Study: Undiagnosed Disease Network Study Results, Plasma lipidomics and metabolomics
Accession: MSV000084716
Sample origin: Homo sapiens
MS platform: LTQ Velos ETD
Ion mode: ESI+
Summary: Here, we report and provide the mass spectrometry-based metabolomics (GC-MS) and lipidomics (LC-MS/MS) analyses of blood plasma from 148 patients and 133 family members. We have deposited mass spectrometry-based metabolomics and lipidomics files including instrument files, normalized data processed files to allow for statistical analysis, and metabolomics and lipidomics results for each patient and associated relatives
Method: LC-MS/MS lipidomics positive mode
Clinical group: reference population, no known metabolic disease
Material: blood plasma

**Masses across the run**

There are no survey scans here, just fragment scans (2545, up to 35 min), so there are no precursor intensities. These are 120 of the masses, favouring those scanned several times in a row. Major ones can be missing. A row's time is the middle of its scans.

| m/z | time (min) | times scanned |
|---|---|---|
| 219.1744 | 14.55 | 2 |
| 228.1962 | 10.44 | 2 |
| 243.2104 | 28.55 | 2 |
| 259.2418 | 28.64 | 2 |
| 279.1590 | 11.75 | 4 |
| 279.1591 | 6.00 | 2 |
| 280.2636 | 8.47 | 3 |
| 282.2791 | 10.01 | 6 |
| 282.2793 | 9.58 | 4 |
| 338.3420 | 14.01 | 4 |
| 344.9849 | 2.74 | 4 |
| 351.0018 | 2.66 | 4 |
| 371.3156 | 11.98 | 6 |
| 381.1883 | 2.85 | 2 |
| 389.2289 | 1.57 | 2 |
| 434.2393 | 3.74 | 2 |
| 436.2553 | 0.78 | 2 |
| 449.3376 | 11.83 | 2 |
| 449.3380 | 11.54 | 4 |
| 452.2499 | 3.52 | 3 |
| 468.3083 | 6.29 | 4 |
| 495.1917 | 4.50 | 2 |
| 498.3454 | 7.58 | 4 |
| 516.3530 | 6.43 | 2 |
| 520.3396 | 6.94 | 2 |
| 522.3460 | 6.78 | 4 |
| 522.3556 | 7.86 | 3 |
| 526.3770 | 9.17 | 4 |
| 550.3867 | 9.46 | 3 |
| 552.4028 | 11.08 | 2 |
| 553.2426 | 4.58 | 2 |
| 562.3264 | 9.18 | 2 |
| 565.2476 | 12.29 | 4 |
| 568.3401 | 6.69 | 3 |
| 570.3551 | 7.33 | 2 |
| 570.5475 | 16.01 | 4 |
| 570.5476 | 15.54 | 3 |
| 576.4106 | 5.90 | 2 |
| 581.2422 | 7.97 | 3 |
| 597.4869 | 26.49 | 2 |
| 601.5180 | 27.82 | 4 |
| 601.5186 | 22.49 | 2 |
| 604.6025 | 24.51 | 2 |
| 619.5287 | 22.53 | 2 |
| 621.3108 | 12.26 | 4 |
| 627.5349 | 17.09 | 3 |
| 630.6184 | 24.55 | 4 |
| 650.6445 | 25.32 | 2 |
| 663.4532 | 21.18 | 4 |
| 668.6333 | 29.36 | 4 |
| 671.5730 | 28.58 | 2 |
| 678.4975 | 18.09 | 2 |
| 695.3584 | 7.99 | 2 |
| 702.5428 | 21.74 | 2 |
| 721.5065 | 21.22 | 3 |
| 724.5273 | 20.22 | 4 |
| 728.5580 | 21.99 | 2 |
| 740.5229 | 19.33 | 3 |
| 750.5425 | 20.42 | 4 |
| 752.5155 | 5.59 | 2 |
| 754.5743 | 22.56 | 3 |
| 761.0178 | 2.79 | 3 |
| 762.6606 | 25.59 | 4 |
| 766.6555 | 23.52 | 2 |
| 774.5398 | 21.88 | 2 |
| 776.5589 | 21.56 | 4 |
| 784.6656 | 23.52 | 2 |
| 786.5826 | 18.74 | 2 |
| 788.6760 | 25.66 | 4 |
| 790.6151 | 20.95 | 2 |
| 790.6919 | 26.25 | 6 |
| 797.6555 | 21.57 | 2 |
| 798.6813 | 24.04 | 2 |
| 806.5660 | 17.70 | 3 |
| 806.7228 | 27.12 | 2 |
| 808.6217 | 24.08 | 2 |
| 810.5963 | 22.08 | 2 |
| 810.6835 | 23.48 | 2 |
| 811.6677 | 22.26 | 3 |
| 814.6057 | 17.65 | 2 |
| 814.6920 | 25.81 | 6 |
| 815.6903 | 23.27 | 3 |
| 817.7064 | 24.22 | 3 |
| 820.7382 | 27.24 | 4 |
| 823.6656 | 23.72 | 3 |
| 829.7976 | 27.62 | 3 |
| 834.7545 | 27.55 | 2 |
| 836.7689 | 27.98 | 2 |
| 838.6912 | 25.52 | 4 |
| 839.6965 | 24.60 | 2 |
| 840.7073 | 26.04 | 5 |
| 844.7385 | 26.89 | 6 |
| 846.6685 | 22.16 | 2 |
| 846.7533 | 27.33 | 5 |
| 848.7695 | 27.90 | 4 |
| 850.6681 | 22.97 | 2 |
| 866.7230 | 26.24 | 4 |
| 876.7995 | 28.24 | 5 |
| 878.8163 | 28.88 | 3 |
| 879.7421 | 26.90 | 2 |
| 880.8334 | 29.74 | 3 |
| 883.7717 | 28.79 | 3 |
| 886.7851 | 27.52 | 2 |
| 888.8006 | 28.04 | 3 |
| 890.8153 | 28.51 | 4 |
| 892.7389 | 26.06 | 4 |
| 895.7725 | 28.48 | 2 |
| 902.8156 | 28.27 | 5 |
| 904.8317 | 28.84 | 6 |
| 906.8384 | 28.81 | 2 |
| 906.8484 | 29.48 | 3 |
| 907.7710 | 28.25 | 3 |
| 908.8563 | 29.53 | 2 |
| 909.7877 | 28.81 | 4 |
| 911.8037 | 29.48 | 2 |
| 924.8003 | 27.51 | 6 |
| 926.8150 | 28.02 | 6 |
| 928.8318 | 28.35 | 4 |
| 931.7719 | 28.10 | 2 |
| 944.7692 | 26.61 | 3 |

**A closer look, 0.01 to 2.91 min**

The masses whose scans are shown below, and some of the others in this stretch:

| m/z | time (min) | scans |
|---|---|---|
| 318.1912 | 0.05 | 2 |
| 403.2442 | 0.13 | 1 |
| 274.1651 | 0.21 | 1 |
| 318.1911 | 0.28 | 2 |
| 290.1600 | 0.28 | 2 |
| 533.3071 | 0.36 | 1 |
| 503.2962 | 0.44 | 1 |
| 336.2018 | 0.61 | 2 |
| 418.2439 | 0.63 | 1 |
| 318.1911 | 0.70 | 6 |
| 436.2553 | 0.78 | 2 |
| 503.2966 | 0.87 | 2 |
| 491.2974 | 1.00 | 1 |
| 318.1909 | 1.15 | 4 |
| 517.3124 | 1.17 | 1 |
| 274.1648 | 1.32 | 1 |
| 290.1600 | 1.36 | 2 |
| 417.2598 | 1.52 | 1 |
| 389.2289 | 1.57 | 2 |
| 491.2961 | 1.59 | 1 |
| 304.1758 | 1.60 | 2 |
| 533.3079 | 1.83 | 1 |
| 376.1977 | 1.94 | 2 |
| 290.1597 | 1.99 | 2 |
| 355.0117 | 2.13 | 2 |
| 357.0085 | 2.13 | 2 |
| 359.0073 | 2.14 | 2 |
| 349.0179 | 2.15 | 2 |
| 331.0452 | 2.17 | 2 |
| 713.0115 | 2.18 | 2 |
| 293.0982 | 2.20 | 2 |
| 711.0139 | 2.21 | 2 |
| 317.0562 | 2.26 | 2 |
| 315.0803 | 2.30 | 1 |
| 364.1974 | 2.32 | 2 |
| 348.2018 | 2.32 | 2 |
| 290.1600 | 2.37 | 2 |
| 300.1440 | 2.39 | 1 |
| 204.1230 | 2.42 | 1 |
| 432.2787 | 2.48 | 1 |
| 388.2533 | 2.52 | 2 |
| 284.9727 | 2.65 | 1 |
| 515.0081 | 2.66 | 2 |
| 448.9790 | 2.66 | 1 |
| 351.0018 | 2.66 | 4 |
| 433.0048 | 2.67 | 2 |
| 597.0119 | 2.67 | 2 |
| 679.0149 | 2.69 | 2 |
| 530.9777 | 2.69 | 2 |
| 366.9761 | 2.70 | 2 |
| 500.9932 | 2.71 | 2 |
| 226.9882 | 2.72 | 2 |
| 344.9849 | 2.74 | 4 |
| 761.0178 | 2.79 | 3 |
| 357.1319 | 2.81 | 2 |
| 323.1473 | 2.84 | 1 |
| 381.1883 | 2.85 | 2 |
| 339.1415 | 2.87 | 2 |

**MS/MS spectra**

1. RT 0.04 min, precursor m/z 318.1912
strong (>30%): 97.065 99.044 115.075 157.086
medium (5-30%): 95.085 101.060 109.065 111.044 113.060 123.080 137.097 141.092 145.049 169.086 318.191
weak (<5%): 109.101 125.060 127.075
The ion is C15H28NO6+.
Assigned peaks:
  95.085: C7H11+
  97.065: C6H9O+
  99.044: C5H7O2+
  101.060: C5H9O2+
  109.065: C7H9O+
  111.044: C6H7O2+
  113.060: C6H9O2+
  115.075: C6H11O2+
  123.080: C8H11O+
  127.075: C7H11O2+
  137.097: C9H13O+
  141.092: C8H13O2+
  145.049: C6H9O4+
  157.086: C8H13O3+
  169.086: C9H13O3+
  318.191: C15H28NO6+ (precursor)

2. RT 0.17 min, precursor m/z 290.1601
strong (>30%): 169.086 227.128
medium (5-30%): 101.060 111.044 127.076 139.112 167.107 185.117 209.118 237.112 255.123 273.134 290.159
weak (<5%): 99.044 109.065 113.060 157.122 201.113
The ion is C13H24NO6+.
Assigned peaks:
  101.060: C5H9O2+
  111.044: C6H7O2+
  127.076: C7H11O2+
  139.112: C9H15O+
  167.107: C10H15O2+
  169.086: C9H13O3+
  185.117: C10H17O3+
  209.118: C12H17O3+
  227.128: C12H19O4+ loss of CH5NO2
  237.112: C13H17O4+ loss of 2 H2O + NH3
  255.123: C13H19O5+ loss of H2O + NH3
  273.134: C13H21O6+ loss of NH3
  290.159: C13H24NO6+ (precursor)

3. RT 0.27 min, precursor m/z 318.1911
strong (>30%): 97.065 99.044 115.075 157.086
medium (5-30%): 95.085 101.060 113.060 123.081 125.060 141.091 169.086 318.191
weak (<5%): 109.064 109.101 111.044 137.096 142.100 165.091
The ion is C15H28NO6+.
Assigned peaks:
  95.085: C7H11+
  97.065: C6H9O+
  99.044: C5H7O2+
  101.060: C5H9O2+
  109.064: C7H9O+
  111.044: C6H7O2+
  113.060: C6H9O2+
  115.075: C6H11O2+
  123.081: C8H11O+
  125.060: C7H9O2+
  141.091: C8H13O2+
  157.086: C8H13O3+
  169.086: C9H13O3+
  318.191: C15H28NO6+ (precursor)

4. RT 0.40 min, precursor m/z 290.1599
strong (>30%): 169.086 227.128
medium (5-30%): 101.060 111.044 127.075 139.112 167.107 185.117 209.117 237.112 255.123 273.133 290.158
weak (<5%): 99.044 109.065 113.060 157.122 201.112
C13H24NO6+; most likely C13H20O6 as [M+NH4]+. No structure assigned.
Candidates for C13H20O6 [M+NH4]+, with the chance of each:
  6,8-dioxotridecanedioic acid, O=C(O)CCCCC(=O)CC(=O)CCCCC(=O)O: 0.05
  CCC1CC(=O)OC(C)CC(=O)OC(C)CC(=O)O1: 0.03
  CC(C)(CC(=O)CC(=O)CC(C)(C)C(=O)O)C(=O)O (in silico): 0.03
  other: 0.89
Assigned peaks:
  101.060: C5H9O2+
  111.044: C6H7O2+
  113.060: C6H9O2+
  127.075: C7H11O2+
  139.112: C9H15O+
  167.107: C10H15O2+
  169.086: C9H13O3+
  185.117: C10H17O3+
  209.117: C12H17O3+
  227.128: C12H19O4+ loss of CH5NO2
  237.112: C13H17O4+ loss of 2 H2O + NH3
  255.123: C13H19O5+ loss of H2O + NH3
  273.133: C13H21O6+ loss of NH3
  290.158: C13H24NO6+ (precursor)

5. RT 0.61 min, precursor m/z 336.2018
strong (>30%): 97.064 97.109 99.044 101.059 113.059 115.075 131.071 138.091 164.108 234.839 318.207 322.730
The ion is C15H30NO7+. This ion alone may not settle the call.
Assigned peaks:
  97.064: C6H9O+
  99.044: C5H7O2+
  101.059: C5H9O2+
  115.075: C6H11O2+
  131.071: C6H11O3+
  138.091: C8H12NO+
  164.108: C10H14NO+

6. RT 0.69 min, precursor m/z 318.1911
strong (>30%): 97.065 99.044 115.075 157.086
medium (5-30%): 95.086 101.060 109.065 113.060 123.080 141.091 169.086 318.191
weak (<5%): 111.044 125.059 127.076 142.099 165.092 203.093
The ion is C15H28NO6+.
Assigned peaks:
  95.086: C7H11+
  97.065: C6H9O+
  99.044: C5H7O2+
  101.060: C5H9O2+
  109.065: C7H9O+
  111.044: C6H7O2+
  113.060: C6H9O2+
  115.075: C6H11O2+
  123.080: C8H11O+
  127.076: C7H11O2+
  141.091: C8H13O2+
  157.086: C8H13O3+
  169.086: C9H13O3+
  318.191: C15H28NO6+ (precursor)

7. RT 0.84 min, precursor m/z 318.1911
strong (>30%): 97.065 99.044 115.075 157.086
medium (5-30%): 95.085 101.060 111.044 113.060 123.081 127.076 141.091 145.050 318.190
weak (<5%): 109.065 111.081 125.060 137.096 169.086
C15H28NO6+; most likely C15H24O6 as [M+NH4]+. No structure assigned.
Assigned peaks:
  95.085: C7H11+
  97.065: C6H9O+
  99.044: C5H7O2+
  101.060: C5H9O2+
  109.065: C7H9O+
  111.044: C6H7O2+
  113.060: C6H9O2+
  115.075: C6H11O2+
  123.081: C8H11O+
  125.060: C7H9O2+
  127.076: C7H11O2+
  137.096: C9H13O+
  141.091: C8H13O2+
  145.050: C6H9O4+
  157.086: C8H13O3+
  318.190: C15H28NO6+ (precursor)

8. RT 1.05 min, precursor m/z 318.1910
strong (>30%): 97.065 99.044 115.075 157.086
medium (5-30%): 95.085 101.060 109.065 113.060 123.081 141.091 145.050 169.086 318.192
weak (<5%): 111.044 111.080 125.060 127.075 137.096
The ion is C15H28NO6+.
Assigned peaks:
  95.085: C7H11+
  97.065: C6H9O+
  99.044: C5H7O2+
  101.060: C5H9O2+
  109.065: C7H9O+
  111.044: C6H7O2+
  111.080: C7H11O+
  113.060: C6H9O2+
  115.075: C6H11O2+
  123.081: C8H11O+
  125.060: C7H9O2+
  127.075: C7H11O2+
  137.096: C9H13O+
  141.091: C8H13O2+
  145.050: C6H9O4+
  157.086: C8H13O3+
  169.086: C9H13O3+
  318.192: C15H28NO6+ (precursor)

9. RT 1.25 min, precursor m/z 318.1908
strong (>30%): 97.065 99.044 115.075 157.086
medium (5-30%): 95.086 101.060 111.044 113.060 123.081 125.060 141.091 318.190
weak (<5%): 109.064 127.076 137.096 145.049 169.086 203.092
The ion is C15H28NO6+.
Assigned peaks:
  95.086: C7H11+
  97.065: C6H9O+
  99.044: C5H7O2+
  101.060: C5H9O2+
  109.064: C7H9O+
  111.044: C6H7O2+
  113.060: C6H9O2+
  115.075: C6H11O2+
  123.081: C8H11O+
  125.060: C7H9O2+
  137.096: C9H13O+
  141.091: C8H13O2+
  157.086: C8H13O3+
  169.086: C9H13O3+
  203.092: C9H15O5+
  318.190: C15H28NO6+ (precursor)

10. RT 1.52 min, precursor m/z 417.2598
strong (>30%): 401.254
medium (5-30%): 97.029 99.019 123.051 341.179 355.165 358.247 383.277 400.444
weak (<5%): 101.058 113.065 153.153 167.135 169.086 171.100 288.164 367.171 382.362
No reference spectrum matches. No formula scored well. Fragments with one fitting formula: 99.019 C3H3N2O2+, 97.029 C5H5O2+.

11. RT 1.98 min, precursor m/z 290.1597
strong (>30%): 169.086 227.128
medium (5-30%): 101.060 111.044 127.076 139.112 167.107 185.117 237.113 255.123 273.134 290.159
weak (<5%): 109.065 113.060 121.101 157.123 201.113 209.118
C13H24NO6+; most likely C13H20O6 as [M+NH4]+. No structure assigned.
Candidates for C13H20O6 [M+NH4]+, with the chance of each:
  6,8-dioxotridecanedioic acid, O=C(O)CCCCC(=O)CC(=O)CCCCC(=O)O: 0.05
  CCC1CC(=O)OC(C)CC(=O)OC(C)CC(=O)O1: 0.03
  CC(C)(CC(=O)CC(=O)CC(C)(C)C(=O)O)C(=O)O (in silico): 0.03
  other: 0.89
Assigned peaks:
  101.060: C5H9O2+
  111.044: C6H7O2+
  113.060: C6H9O2+
  127.076: C7H11O2+
  139.112: C9H15O+
  157.123: C9H17O2+
  167.107: C10H15O2+
  169.086: C9H13O3+
  185.117: C10H17O3+
  209.118: C12H17O3+
  227.128: C12H19O4+ loss of CH5NO2
  237.113: C13H17O4+ loss of 2 H2O + NH3
  255.123: C13H19O5+ loss of H2O + NH3
  273.134: C13H21O6+ loss of NH3
  290.159: C13H24NO6+ (precursor)

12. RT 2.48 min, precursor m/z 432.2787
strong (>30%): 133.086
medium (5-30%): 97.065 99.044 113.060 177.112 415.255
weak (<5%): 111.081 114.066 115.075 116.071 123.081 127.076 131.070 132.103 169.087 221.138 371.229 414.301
[M+NH4]+ of C18H38O10, probably Nonaethylene glycol, OCCOCCOCCOCCOCCOCCOCCOCCOCCO. Class: Organooxygen compounds.
Candidates for C18H38O10 [M+NH4]+, with the chance of each:
  Nonaethylene glycol, OCCOCCOCCOCCOCCOCCOCCOCCOCCO: 0.89
  other: 0.11
Assigned peaks:
  97.065: C6H9O+
  99.044: C5H7O2+
  113.060: C6H9O2+
  131.070: C6H11O3+
  133.086: C6H13O3+ (*CCOCCOCCO)
  177.112: C8H17O4+ (*CCOCCOCCOCCO)
  415.255: C18H39O10+ loss of NH3

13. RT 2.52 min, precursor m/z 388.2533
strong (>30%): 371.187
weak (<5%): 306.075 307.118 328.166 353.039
The ion is C16H38NO9+. A better scan would help confirm this. Some main peaks are unassigned, so the spectrum may be mixed.

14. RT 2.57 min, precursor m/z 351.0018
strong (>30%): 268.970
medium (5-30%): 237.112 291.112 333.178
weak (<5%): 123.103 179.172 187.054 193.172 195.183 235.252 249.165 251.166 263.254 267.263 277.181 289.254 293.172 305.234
Probably not a sample metabolite as such: salt cluster ion, C8H12O8Na5+. A better scan would help confirm this.

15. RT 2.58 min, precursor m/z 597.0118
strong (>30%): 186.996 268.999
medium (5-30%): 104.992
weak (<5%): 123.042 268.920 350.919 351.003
Probably not a sample metabolite as such: salt cluster ion, C14H21O14Na8+.

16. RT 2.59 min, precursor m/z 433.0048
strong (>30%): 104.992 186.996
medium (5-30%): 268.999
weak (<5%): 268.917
Probably not a sample metabolite as such: salt cluster ion, C10H15O10Na6+.

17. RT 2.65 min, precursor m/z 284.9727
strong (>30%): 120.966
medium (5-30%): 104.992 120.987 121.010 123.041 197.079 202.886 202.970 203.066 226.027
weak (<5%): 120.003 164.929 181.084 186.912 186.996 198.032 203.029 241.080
Likely inorganic or metal-containing ion.

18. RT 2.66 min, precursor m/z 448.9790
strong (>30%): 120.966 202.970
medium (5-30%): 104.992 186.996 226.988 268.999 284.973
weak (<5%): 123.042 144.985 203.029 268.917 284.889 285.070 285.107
Likely inorganic or metal-containing ion.

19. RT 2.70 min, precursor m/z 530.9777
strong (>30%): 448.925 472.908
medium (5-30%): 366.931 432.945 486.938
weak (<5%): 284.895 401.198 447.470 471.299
Likely inorganic or metal-containing ion.

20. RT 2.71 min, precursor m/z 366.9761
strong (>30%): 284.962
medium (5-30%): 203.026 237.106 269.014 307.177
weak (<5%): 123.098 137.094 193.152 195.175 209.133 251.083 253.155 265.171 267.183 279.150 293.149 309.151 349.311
Probably not a sample metabolite as such: salt cluster ion, C6H12O10PNa4+. A better scan would help confirm this.

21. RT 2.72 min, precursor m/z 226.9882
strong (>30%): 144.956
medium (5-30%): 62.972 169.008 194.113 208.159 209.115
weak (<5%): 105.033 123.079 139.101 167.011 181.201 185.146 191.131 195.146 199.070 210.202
Likely inorganic or metal-containing ion. A better scan would help confirm this.

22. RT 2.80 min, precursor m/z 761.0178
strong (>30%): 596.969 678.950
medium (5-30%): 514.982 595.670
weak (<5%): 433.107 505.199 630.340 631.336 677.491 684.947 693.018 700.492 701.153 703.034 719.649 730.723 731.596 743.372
Probably not a sample metabolite as such: salt cluster ion, C18H27O18Na10+. A better scan would help confirm this.

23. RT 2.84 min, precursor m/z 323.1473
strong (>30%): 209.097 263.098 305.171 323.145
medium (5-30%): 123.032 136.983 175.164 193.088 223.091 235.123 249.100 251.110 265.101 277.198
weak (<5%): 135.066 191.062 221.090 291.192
Ion formula probably C15H24NaO6+. A better scan would help confirm this. Some main peaks are unassigned, so the spectrum may be mixed.

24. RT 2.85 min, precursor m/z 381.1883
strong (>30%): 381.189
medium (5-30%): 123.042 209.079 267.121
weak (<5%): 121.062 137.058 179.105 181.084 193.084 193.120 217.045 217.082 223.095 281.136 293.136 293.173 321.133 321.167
C18H30NaO7+; most likely C18H30O7 as [M+Na]+. No structure assigned.
Assigned peaks:
  121.062: C6H10NaO+
  123.042: C5H8NaO2+
  137.058: C6H10NaO2+
  179.105: C9H16NaO2+
  181.084: C8H14NaO3+
  193.084: C9H14NaO3+
  193.120: C10H18NaO2+
  209.079: C9H14NaO4+
  223.095: C10H16NaO4+
  267.121: C12H20NaO5+
  281.136: C13H22NaO5+
  293.136: C14H22NaO5+ loss of C4H8O2
  293.173: C15H26NaO4+ loss of C3H4O3
  321.167: C16H26NaO5+ loss of C2H4O2
  381.189: C18H30NaO7+ (precursor)

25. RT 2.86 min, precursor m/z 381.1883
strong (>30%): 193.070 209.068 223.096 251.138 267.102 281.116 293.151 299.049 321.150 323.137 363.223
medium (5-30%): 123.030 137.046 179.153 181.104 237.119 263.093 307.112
Ion formula probably C18H30NaO7+. A better scan would help confirm this.

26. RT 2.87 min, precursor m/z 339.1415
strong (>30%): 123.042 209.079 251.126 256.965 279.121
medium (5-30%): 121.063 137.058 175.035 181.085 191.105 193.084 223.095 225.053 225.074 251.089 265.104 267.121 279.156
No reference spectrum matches. Tentative formulas, best first: C15H24NaO7+, score 0.38. Mass differences fit C2H4O2 to 279.121, C6H10O4 to 193.084.

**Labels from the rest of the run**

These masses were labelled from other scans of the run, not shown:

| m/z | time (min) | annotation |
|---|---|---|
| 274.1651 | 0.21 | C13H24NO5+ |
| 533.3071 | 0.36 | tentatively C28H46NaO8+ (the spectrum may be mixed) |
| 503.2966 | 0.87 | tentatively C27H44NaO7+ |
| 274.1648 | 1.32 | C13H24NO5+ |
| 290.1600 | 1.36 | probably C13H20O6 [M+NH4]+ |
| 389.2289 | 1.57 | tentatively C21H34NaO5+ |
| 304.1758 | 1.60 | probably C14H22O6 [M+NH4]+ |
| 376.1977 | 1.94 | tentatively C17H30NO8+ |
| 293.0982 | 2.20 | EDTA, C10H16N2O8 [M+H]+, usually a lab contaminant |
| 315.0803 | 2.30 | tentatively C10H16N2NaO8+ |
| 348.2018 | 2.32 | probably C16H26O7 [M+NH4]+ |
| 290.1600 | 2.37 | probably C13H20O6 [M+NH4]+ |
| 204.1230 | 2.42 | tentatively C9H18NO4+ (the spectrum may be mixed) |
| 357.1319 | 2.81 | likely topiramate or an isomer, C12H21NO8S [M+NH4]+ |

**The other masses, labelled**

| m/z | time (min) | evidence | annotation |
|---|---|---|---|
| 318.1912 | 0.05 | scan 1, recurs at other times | C15H28NO6+ (perhaps background, or a peak's tail) |
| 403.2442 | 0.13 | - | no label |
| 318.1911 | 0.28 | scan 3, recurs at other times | C15H28NO6+ (perhaps background, or a peak's tail) |
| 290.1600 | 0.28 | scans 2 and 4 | probably C13H20O6 [M+NH4]+ |
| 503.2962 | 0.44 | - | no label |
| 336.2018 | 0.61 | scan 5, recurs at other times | probably C15H30NO7+ (perhaps background, or a peak's tail) |
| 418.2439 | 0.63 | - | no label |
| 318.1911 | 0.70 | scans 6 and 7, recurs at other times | probably C15H24O6 [M+NH4]+ (perhaps background, or a peak's tail) |
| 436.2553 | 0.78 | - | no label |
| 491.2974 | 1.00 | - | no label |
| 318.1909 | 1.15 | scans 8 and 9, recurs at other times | C15H28NO6+ (perhaps background, or a peak's tail) |
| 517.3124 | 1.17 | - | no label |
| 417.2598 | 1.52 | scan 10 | no label |
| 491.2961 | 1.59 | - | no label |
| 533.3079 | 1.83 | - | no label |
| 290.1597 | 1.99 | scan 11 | probably C13H20O6 [M+NH4]+ |
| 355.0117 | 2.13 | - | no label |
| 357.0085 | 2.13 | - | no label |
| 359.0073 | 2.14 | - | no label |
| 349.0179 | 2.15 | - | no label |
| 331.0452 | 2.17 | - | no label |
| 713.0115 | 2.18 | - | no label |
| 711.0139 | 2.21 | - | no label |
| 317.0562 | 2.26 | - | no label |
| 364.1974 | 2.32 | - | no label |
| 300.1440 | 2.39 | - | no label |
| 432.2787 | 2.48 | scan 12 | likely Nonaethylene glycol, C18H38O10 [M+NH4]+, usually a lab contaminant |
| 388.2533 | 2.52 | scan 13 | probably C16H38NO9+ (the spectrum may be mixed) |
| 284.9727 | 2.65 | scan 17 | probably an inorganic or metal-containing ion |
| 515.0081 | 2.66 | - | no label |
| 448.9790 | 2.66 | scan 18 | probably an inorganic or metal-containing ion |
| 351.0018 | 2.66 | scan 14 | probably a salt cluster ion |
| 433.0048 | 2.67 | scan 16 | probably a salt cluster ion |
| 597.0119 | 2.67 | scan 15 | probably a salt cluster ion |
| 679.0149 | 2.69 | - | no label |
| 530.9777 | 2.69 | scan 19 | probably an inorganic or metal-containing ion |
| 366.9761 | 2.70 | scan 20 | probably a salt cluster ion |
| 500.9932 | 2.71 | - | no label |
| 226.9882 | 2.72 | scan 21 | probably an inorganic or metal-containing ion |
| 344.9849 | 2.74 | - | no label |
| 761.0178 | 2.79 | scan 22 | probably a salt cluster ion |
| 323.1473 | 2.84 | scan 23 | tentatively C15H24NaO6+ (the spectrum may be mixed) |
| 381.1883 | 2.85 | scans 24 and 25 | probably C18H30O7 [M+Na]+ |
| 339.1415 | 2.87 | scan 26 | no label |